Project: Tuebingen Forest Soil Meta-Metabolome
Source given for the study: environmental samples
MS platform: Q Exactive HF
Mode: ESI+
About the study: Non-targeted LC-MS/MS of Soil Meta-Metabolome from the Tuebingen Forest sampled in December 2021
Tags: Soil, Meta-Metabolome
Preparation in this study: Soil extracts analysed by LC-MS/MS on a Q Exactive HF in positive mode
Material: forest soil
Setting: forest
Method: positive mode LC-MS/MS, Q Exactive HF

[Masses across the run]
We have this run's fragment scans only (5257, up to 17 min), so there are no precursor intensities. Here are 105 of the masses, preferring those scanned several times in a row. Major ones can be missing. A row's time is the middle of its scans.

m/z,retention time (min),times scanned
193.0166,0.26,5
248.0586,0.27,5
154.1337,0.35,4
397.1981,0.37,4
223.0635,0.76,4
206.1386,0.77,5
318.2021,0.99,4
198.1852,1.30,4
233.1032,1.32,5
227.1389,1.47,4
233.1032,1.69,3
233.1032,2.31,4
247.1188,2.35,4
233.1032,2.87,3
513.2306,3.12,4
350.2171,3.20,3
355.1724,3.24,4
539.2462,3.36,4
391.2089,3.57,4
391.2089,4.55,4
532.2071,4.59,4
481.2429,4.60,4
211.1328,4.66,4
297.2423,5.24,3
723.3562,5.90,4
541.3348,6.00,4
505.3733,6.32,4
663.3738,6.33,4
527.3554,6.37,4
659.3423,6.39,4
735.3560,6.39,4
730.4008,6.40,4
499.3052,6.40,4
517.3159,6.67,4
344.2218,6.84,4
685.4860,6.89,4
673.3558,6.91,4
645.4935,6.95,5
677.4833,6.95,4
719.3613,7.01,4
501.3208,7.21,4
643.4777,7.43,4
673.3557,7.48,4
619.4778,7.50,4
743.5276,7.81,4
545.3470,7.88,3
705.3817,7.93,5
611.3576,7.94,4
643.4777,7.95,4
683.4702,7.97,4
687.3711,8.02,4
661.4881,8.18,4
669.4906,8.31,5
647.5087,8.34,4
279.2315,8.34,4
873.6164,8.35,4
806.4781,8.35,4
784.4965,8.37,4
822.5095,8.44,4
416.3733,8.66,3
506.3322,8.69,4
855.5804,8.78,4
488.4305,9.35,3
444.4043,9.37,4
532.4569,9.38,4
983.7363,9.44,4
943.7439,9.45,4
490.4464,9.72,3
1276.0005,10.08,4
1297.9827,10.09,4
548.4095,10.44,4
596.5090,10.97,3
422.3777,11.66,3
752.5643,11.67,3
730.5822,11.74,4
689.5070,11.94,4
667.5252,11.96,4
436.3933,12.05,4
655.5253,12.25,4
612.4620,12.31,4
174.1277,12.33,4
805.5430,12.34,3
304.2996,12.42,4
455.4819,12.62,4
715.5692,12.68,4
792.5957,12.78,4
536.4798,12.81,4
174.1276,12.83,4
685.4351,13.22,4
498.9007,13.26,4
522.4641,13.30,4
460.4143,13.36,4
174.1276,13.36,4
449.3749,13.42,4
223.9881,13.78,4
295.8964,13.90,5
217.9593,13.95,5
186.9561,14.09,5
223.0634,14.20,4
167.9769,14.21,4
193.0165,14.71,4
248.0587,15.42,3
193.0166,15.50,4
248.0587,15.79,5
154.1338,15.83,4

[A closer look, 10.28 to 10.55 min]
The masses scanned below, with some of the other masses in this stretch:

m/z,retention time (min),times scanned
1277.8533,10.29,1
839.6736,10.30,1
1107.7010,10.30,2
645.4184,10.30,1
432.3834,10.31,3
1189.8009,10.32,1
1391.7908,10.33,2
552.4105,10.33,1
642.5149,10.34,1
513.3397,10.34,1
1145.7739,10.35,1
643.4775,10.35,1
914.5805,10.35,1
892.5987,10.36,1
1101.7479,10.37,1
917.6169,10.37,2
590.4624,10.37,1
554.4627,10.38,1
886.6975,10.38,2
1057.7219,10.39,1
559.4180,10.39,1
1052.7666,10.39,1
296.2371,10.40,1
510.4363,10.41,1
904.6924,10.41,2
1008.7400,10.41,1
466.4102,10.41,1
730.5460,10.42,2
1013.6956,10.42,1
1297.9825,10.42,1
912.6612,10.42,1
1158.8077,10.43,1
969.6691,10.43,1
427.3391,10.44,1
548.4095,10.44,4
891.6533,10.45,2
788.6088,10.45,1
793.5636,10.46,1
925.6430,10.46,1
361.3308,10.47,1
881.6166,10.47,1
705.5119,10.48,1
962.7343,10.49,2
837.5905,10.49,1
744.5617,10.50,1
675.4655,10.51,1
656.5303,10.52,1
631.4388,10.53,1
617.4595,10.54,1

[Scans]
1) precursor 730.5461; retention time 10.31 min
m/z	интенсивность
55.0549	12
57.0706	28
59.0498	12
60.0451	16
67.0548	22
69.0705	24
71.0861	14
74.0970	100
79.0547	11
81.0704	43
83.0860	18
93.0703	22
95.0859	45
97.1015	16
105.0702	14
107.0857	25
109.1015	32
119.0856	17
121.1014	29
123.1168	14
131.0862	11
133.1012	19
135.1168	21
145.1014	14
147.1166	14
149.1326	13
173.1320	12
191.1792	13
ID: Tentative composition C40H76NO10+. The call may need more than this one scan.
Peaks:
- 55.0549: C4H7+
- 57.0706: C4H9+
- 59.0498: C3H7O+
- 60.0451: C2H6NO+
- 67.0548: C5H7+
- 69.0705: C5H9+
- 71.0861: C5H11+
- 74.0970: C4H12N+
- 79.0547: C6H7+
- 81.0704: C6H9+
- 83.0860: C6H11+
- 93.0703: C7H9+
- 95.0859: C7H11+
- 97.1015: C7H13+
- 105.0702: C8H9+
- 107.0857: C8H11+
- 109.1015: C8H13+
- 119.0856: C9H11+
- 149.1326: C11H17+
- 173.1320: C13H17+
- 191.1792: C14H23+
Candidates for C40H75NO10 [M+H]+, with the chance of each:
- CCCCCCC=CCCCCCCCCCC(O)C(COC1OC(C(=O)O)C(O)C(O)C1O)NC(=O)C(O)CCCCCCCCCCCC (24%)
- none of these (76%)

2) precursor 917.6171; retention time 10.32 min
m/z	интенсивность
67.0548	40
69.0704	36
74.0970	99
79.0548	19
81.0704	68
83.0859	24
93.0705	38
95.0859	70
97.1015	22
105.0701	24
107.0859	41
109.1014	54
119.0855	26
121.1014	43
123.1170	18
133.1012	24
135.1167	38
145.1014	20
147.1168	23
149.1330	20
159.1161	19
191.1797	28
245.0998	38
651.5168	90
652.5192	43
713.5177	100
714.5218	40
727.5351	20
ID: Small ions: 149.1330 C11H17+, 119.0855 C9H11+, 109.1014 C8H13+, 107.0859 C8H11+, 105.0701 C8H9+, 97.1015 C7H13+, 95.0859 C7H11+, 83.0859 C6H11+, 81.0704 C6H9+, 74.0970 C4H12N+, 69.0704 C5H9+. No formula scored well. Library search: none.

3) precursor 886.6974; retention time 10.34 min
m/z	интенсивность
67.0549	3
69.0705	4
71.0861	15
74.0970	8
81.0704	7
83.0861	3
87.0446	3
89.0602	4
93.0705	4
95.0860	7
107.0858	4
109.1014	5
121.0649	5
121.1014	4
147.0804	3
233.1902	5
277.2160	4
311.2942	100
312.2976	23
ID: Ion C50H96NO11+, likely [M+NH4]+ of C50H92O11; structure open.
Peaks:
- 71.0861: C5H11+
- 81.0704: C6H9+
- 93.0705: C7H9+
- 95.0860: C7H11+
- 109.1014: C8H13+
- 121.0649: C8H9O+
- 233.1902: C16H25O+
- 277.2160: C18H29O2+
- 311.2942: C20H39O2+
Candidates for C50H92O11 [M+NH4]+, with the chance of each:
- CCCCCCCCCCCCCCCCCC(=O)OCCOCCOCCOCCOCCOCCOCCOCCOCCOc1ccc(CCCCCCCC)cc1 (53%)
- none of these (47%)

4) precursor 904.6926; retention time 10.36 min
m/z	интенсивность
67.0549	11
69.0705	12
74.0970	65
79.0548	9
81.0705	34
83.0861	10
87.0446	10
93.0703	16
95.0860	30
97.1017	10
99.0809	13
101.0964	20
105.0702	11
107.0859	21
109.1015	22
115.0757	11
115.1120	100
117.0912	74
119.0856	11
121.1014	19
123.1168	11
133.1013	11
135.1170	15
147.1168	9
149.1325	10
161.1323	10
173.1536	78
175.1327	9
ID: Tentative composition C46H98NO15+.
Peaks:
- 67.0549: C5H7+
- 69.0705: C5H9+
- 79.0548: C6H7+
- 81.0705: C6H9+
- 83.0861: C6H11+
- 87.0446: C4H7O2+
- 93.0703: C7H9+
- 95.0860: C7H11+
- 97.1017: C7H13+
- 99.0809: C6H11O+
- 101.0964: C6H13O+
- 105.0702: C8H9+
- 107.0859: C8H11+
- 109.1015: C8H13+
- 115.0757: C6H11O2+
- 115.1120: C7H15O+
- 117.0912: C6H13O2+
- 119.0856: C9H11+
- 149.1325: C11H17+
- 161.1323: C12H17+
- 173.1536: C10H21O2+
- 175.1327: C9H19O3+

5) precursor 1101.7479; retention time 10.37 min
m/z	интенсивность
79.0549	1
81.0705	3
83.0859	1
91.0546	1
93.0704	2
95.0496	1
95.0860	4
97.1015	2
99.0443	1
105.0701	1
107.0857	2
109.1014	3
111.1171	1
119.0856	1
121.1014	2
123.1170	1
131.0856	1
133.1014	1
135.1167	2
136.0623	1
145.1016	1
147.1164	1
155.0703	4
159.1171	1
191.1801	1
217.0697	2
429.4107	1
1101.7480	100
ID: Small ions: 155.0703 C8H11O3+, 136.0623 C5H6N5+, 119.0856 C9H11+, 111.1171 C8H15+, 109.1014 C8H13+, 107.0857 C8H11+, 105.0701 C8H9+, 99.0443 C5H7O2+, 97.1015 C7H13+, 95.0860 C7H11+, 95.0496 C6H7O+, 91.0546 C7H7+, 83.0859 C6H11+. Possible markers: 136.0623 (protonated adenine), 91.0546 (benzyl or tropylium). No formula scored well. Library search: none.

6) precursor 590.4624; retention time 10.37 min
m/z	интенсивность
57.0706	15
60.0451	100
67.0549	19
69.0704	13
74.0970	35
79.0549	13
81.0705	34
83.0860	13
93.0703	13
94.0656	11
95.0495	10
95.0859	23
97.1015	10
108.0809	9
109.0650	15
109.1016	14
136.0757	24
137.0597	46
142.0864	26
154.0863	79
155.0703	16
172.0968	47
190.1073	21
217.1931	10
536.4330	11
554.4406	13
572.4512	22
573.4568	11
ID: Ion C32H64NO8+, likely [M+H]+ of C32H63NO8; structure open.
Peaks:
- 57.0706: C4H9+
- 60.0451: C2H6NO+
- 67.0549: C5H7+
- 69.0704: C5H9+
- 74.0970: C4H12N+
- 79.0549: C6H7+
- 81.0705: C6H9+
- 83.0860: C6H11+
- 93.0703: C7H9+
- 94.0656: C6H8N+
- 95.0495: C6H7O+
- 95.0859: C7H11+
- 97.1015: C7H13+
- 108.0809: C7H10N+
- 109.0650: C7H9O+
- 109.1016: C8H13+
- 136.0757: C8H10NO+
- 137.0597: C8H9O2+
- 142.0864: C7H12NO2+
- 154.0863: C8H12NO2+
- 155.0703: C8H11O3+
- 172.0968: C8H14NO3+
- 190.1073: C8H16NO4+
- 536.4330: C32H58NO5+
- 554.4406: C32H60NO6+
- 572.4512: C32H62NO7+

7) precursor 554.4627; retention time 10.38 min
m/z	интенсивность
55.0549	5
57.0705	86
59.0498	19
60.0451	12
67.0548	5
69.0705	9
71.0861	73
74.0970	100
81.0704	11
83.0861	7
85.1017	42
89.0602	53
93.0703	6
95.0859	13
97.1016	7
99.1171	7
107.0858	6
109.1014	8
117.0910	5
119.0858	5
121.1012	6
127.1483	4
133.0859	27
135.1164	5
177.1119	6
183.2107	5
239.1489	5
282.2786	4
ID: Composition C29H64NO8+; not identified further. Likely class: Organooxygen compounds.
Peaks:
- 55.0549: C4H7+
- 57.0705: C4H9+
- 59.0498: C3H7O+
- 67.0548: C5H7+
- 69.0705: C5H9+
- 71.0861: C5H11+
- 81.0704: C6H9+
- 83.0861: C6H11+
- 85.1017: C6H13+
- 93.0703: C7H9+
- 95.0859: C7H11+
- 97.1016: C7H13+
- 99.1171: C7H15+
- 107.0858: C8H11+
- 109.1014: C8H13+
- 117.0910: C6H13O2+
- 119.0858: C9H11+
- 127.1483: C9H19+
- 183.2107: C13H27+
- 239.1489: C10H23O6+
- 282.2786: C18H36NO+

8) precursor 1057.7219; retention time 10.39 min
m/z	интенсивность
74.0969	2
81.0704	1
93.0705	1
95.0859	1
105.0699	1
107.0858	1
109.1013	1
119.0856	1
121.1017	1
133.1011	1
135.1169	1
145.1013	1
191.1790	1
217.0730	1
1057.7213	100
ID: Tentative composition C52H106NaO19+. Likely class: Organooxygen compounds. This ion alone may not settle the call.
Peaks:
- 81.0704: C6H9+
- 93.0705: C7H9+
- 95.0859: C7H11+
- 105.0699: C8H9+
- 107.0858: C8H11+
- 109.1013: C8H13+
- 119.0856: C9H11+
- 191.1790: C14H23+
- 1057.7213: C52H106NaO19+ precursor

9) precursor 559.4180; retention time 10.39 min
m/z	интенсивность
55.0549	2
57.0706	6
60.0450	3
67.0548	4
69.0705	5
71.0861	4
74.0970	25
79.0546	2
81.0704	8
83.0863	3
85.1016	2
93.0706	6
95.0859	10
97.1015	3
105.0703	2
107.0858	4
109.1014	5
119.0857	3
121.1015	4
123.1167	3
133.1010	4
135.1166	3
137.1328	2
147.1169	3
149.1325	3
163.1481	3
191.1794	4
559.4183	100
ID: Ion C29H60NaO8+, likely [M+Na]+ of C29H60O8; structure open. This ion alone may not settle the call.
Peaks:
- 55.0549: C4H7+
- 57.0706: C4H9+
- 67.0548: C5H7+
- 69.0705: C5H9+
- 71.0861: C5H11+
- 79.0546: C6H7+
- 81.0704: C6H9+
- 83.0863: C6H11+
- 85.1016: C6H13+
- 93.0706: C7H9+
- 95.0859: C7H11+
- 97.1015: C7H13+
- 105.0703: C8H9+
- 107.0858: C8H11+
- 109.1014: C8H13+
- 119.0857: C9H11+
- 137.1328: C10H17+
- 149.1325: C11H17+
- 163.1481: C12H19+
- 191.1794: C14H23+
- 559.4183: C29H60NaO8+ precursor

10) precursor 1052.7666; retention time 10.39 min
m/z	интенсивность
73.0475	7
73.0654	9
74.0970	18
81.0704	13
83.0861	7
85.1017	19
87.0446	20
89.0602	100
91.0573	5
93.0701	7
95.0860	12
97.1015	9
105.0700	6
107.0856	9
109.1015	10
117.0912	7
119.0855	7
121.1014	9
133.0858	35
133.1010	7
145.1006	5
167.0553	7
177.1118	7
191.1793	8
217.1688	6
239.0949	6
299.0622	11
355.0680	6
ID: Small ions: 119.0855 C9H11+, 117.0912 C6H13O2+, 109.1015 C8H13+, 107.0856 C8H11+, 105.0700 C8H9+, 97.1015 C7H13+, 95.0860 C7H11+, 93.0701 C7H9+, 89.0602 C4H9O2+, 87.0446 C4H7O2+, 85.1017 C6H13+, 83.0861 C6H11+. Possible markers: 89.0602 (polyethylene glycol unit). No formula scored well. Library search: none.

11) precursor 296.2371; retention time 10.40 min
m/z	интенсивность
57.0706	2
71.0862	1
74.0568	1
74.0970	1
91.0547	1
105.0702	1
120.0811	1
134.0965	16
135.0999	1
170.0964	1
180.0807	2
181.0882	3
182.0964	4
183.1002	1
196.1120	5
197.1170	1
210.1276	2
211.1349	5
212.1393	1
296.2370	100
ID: Ion C21H30N+, likely [M+H]+ of C21H29N; structure open.
Peaks:
- 57.0706: C4H9+
- 71.0862: C5H11+
- 74.0970: C4H12N+
- 105.0702: C8H9+
- 120.0811: C8H10N+
- 134.0965: C9H12N+
- 170.0964: C12H12N+
- 182.0964: C13H12N+
- 196.1120: C14H14N+
- 210.1276: C15H16N+
- 211.1349: C15H17N+•
- 296.2370: C21H30N+ precursor

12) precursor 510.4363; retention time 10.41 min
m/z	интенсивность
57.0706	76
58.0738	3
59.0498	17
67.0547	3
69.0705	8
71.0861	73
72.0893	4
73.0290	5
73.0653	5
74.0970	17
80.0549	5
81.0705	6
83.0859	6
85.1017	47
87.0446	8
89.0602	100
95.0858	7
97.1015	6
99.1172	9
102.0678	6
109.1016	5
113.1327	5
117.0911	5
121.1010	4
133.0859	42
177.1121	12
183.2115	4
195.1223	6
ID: Tentatively CCCCCCCCCCCCCCCOCCOCCOCCOCCOCCOCCO or a related isomer (C27H56O7, [M+NH4]+). Likely class: Organooxygen compounds.
Peaks:
- 57.0706: C4H9+
- 59.0498: C3H7O+
- 69.0705: C5H9+
- 71.0861: C5H11+
- 73.0290: C3H5O2+
- 73.0653: C4H9O+
- 81.0705: C6H9+
- 83.0859: C6H11+
- 85.1017: C6H13+
- 87.0446: C4H7O2+
- 95.0858: C7H11+
- 97.1015: C7H13+
- 99.1172: C7H15+
- 109.1016: C8H13+
- 113.1327: C8H17+
- 117.0911: C6H13O2+
- 195.1223: C8H19O5+
Candidates for C27H56O7 [M+NH4]+, with the chance of each:
- CCCCCCCCCCCCCCCOCCOCCOCCOCCOCCOCCO (36%)
- CCCCCCCCCCCCOCCOCCOCCOCCOCCOCCOC(C)C (5%)
- none of these (59%)

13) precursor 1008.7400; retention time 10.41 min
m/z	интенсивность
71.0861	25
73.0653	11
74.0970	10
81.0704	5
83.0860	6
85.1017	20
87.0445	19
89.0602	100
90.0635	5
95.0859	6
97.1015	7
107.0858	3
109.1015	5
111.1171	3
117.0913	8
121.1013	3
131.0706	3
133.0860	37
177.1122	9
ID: Small ions: 117.0913 C6H13O2+, 97.1015 C7H13+, 95.0859 C7H11+, 89.0602 C4H9O2+, 87.0445 C4H7O2+, 85.1017 C6H13+, 83.0860 C6H11+, 81.0704 C6H9+. Possible markers: 89.0602 (polyethylene glycol unit). No formula scored well. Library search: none.

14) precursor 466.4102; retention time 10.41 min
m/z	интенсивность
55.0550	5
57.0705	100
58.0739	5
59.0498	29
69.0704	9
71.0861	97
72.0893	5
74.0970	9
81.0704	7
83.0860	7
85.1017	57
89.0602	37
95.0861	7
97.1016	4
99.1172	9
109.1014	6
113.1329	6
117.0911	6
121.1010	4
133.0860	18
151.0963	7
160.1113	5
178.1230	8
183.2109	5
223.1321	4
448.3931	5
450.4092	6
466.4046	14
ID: Tentatively CCCCCCCCCCCCCCCOCCOCCOCCOCCOCCO or a related isomer (C25H52O6, [M+NH4]+). Likely class: Organooxygen compounds.
Peaks:
- 55.0550: C4H7+
- 57.0705: C4H9+
- 59.0498: C3H7O+
- 69.0704: C5H9+
- 71.0861: C5H11+
- 81.0704: C6H9+
- 83.0860: C6H11+
- 85.1017: C6H13+
- 95.0861: C7H11+
- 97.1016: C7H13+
- 99.1172: C7H15+
- 109.1014: C8H13+
- 113.1329: C8H17+
- 117.0911: C6H13O2+
- 151.0963: C6H15O4+
- 160.1113: C11H14N+
- 178.1230: C11H16NO+
- 183.2109: C13H27+
Candidates for C25H52O6 [M+NH4]+, with the chance of each:
- CCCCCCCCCCCCCCCOCCOCCOCCOCCOCCO (12%)
- CCCCCCCCCCCCCOCC(C)OCC(C)OCCOCCOCCO (5%)
- none of these (83%)

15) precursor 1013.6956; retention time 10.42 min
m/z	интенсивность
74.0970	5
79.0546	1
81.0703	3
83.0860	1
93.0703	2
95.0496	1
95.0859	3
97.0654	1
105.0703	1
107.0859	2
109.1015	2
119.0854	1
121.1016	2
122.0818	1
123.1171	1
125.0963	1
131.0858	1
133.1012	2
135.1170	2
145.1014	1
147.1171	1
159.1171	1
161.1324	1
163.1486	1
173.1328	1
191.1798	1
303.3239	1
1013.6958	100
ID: Small ions: 173.1328 C13H17+, 163.1486 C12H19+, 161.1324 C12H17+, 125.0963 C8H13O+, 119.0854 C9H11+, 109.1015 C8H13+, 107.0859 C8H11+, 105.0703 C8H9+, 95.0859 C7H11+, 95.0496 C6H7O+, 93.0703 C7H9+, 83.0860 C6H11+, 81.0703 C6H9+, 79.0546 C6H7+. No formula scored well. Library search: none.

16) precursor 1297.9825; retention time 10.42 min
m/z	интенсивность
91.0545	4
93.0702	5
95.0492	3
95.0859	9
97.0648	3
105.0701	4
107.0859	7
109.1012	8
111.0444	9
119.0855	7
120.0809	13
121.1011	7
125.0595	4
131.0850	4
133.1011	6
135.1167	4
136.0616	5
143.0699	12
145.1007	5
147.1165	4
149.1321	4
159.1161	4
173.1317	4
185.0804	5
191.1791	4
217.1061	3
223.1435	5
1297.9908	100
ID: Small ions: 143.0699 C7H11O3+, 136.0616 C5H6N5+, 125.0595 C7H9O2+, 120.0809 C8H10N+, 119.0855 C9H11+, 111.0444 C6H7O2+, 109.1012 C8H13+, 107.0859 C8H11+, 105.0701 C8H9+, 97.0648 C6H9O+, 95.0859 C7H11+, 95.0492 C6H7O+, 93.0702 C7H9+, 91.0545 C7H7+. Possible markers: 136.0616 (protonated adenine), 120.0809 (phenylalanine immonium), 91.0545 (benzyl or tropylium). No formula scored well. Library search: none.

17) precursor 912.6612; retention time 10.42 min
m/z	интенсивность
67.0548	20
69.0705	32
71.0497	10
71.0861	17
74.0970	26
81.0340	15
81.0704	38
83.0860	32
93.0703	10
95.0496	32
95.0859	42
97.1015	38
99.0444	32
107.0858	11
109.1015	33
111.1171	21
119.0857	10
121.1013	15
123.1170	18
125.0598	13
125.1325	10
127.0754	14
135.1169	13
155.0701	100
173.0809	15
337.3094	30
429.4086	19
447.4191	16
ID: Small ions: 173.0809 C8H13O4+, 155.0701 C8H11O3+, 127.0754 C7H11O2+, 125.1325 C9H17+, 125.0598 C7H9O2+, 119.0857 C9H11+, 111.1171 C8H15+, 109.1015 C8H13+, 107.0858 C8H11+, 99.0444 C5H7O2+, 97.1015 C7H13+, 95.0859 C7H11+, 95.0496 C6H7O+, 93.0703 C7H9+, 83.0860 C6H11+, 81.0704 C6H9+. No formula scored well. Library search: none.

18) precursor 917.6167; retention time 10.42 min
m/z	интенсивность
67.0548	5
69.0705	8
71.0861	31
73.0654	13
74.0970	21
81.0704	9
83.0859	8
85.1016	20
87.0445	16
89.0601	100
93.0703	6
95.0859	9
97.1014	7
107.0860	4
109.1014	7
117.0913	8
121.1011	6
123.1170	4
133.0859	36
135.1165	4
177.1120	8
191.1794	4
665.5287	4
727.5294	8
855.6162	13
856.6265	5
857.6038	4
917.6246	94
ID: Small ions: 117.0913 C6H13O2+, 109.1014 C8H13+, 97.1014 C7H13+, 95.0859 C7H11+, 93.0703 C7H9+, 89.0601 C4H9O2+, 87.0445 C4H7O2+, 85.1016 C6H13+, 83.0859 C6H11+, 81.0704 C6H9+, 74.0970 C4H12N+. Possible markers: 89.0601 (polyethylene glycol unit). No formula scored well. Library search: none.

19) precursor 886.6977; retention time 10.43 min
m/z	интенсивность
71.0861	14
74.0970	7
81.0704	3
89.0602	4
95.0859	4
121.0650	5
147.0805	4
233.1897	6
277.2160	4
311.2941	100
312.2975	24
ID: Ion C50H96NO11+, likely [M+NH4]+ of C50H92O11; structure open.
Peaks:
- 71.0861: C5H11+
- 95.0859: C7H11+
- 121.0650: C8H9O+
- 233.1897: C16H25O+
- 277.2160: C18H29O2+
- 311.2941: C20H39O2+
Candidates for C50H92O11 [M+NH4]+, with the chance of each:
- CCCCCCCCCCCCCCCCCC(=O)OCCOCCOCCOCCOCCOCCOCCOCCOCCOc1ccc(CCCCCCCC)cc1 (53%)
- none of these (47%)

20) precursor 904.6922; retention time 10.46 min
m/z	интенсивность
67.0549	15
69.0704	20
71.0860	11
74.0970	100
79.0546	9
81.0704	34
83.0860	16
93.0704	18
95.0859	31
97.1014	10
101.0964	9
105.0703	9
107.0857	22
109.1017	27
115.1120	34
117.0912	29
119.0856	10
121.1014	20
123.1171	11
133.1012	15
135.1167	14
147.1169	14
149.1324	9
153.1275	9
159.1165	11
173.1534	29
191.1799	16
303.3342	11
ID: Tentative composition C46H98NO15+. The call may need more than this one scan.
Peaks:
- 67.0549: C5H7+
- 69.0704: C5H9+
- 71.0860: C5H11+
- 79.0546: C6H7+
- 81.0704: C6H9+
- 83.0860: C6H11+
- 93.0704: C7H9+
- 95.0859: C7H11+
- 97.1014: C7H13+
- 101.0964: C6H13O+
- 105.0703: C8H9+
- 107.0857: C8H11+
- 109.1017: C8H13+
- 115.1120: C7H15O+
- 117.0912: C6H13O2+
- 119.0856: C9H11+
- 149.1324: C11H17+
- 153.1275: C10H17O+
- 173.1534: C10H21O2+
- 191.1799: C14H23+

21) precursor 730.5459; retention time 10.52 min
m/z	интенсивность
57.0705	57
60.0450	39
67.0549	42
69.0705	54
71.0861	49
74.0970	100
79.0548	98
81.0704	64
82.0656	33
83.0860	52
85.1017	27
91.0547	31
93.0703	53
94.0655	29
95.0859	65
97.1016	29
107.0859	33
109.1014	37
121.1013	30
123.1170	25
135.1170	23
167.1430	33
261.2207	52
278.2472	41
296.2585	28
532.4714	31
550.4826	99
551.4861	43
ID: Precursor loses C6H12O6 to 550.4826. Small ions: 167.1430 C11H19O+, 109.1014 C8H13+, 107.0859 C8H11+, 97.1016 C7H13+, 95.0859 C7H11+, 94.0655 C6H8N+, 93.0703 C7H9+, 91.0547 C7H7+, 85.1017 C6H13+, 83.0860 C6H11+, 82.0656 C5H8N+, 79.0548 C6H7+. Possible markers: 91.0547 (benzyl or tropylium). No formula scored well. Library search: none.

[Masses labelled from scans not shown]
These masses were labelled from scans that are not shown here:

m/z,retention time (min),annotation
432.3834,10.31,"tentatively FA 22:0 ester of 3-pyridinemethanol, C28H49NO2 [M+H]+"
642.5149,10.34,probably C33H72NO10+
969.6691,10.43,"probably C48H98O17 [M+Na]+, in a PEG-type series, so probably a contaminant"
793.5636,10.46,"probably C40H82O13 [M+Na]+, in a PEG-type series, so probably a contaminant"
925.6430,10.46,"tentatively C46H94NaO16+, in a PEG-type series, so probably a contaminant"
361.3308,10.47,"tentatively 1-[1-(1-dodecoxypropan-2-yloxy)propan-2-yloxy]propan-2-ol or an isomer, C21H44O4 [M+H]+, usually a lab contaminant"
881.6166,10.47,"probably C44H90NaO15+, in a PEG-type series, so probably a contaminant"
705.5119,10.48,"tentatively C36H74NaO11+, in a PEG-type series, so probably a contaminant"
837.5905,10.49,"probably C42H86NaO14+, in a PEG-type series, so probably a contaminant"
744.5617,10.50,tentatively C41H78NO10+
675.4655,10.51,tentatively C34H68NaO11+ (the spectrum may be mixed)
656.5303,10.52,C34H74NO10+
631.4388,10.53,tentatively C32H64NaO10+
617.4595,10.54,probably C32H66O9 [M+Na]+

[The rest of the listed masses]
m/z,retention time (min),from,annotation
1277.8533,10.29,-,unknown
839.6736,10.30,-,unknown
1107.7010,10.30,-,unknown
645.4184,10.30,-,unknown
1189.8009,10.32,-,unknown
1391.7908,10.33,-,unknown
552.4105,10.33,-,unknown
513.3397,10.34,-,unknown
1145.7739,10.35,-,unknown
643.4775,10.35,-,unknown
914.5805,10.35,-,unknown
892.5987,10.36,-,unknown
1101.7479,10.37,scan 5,unknown
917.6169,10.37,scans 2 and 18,unknown
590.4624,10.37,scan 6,probably C32H63NO8 [M+H]+
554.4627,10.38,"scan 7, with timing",probably [M+NH4]+ of the molecule that gives 559.4180 (C29H60O8)
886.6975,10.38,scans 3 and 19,probably C50H92O11 [M+NH4]+
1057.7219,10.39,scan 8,tentatively C52H106NaO19+
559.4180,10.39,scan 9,probably C29H60O8 [M+Na]+
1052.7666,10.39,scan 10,unknown
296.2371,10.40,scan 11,probably C21H29N [M+H]+
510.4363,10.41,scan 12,"tentatively CCCCCCCCCCCCCCCOCCOCCOCCOCCOCCOCCO or an isomer, C27H56O7 [M+NH4]+, usually a lab contaminant"
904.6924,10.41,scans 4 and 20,tentatively C46H98NO15+
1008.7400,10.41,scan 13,unknown
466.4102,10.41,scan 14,"tentatively CCCCCCCCCCCCCCCOCCOCCOCCOCCOCCO or an isomer, C25H52O6 [M+NH4]+, usually a lab contaminant"
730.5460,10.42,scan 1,tentatively C40H76NO10+
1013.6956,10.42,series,"probably a PEG-type polymer or detergent, one of a series 44.026 Da apart in neutral mass"
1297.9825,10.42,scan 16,unknown
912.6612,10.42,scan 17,unknown
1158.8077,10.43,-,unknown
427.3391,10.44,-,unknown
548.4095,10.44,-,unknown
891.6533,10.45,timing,probably [M+Na]+ of the molecule that gives 886.6975 (C50H92O11)
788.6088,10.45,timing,"probably [M+NH4]+ of the molecule that gives 793.5636 (C40H82O13), in a PEG-type series, so probably a contaminant"
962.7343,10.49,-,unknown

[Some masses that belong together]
- At 10.38 min, 2 masses probably come from one molecule, C50H92O11: 886.6975 [M+NH4]+ and 891.6533 [M+Na]+.
- At 10.39 min, 2 masses probably come from one molecule, C29H60O8: 559.4180 [M+Na]+ and 554.4627 [M+NH4]+.
- At 10.46 min, 2 masses probably come from one molecule, C40H82O13, in a PEG-type series, so probably a contaminant: 793.5636 [M+Na]+ and 788.6088 [M+NH4]+.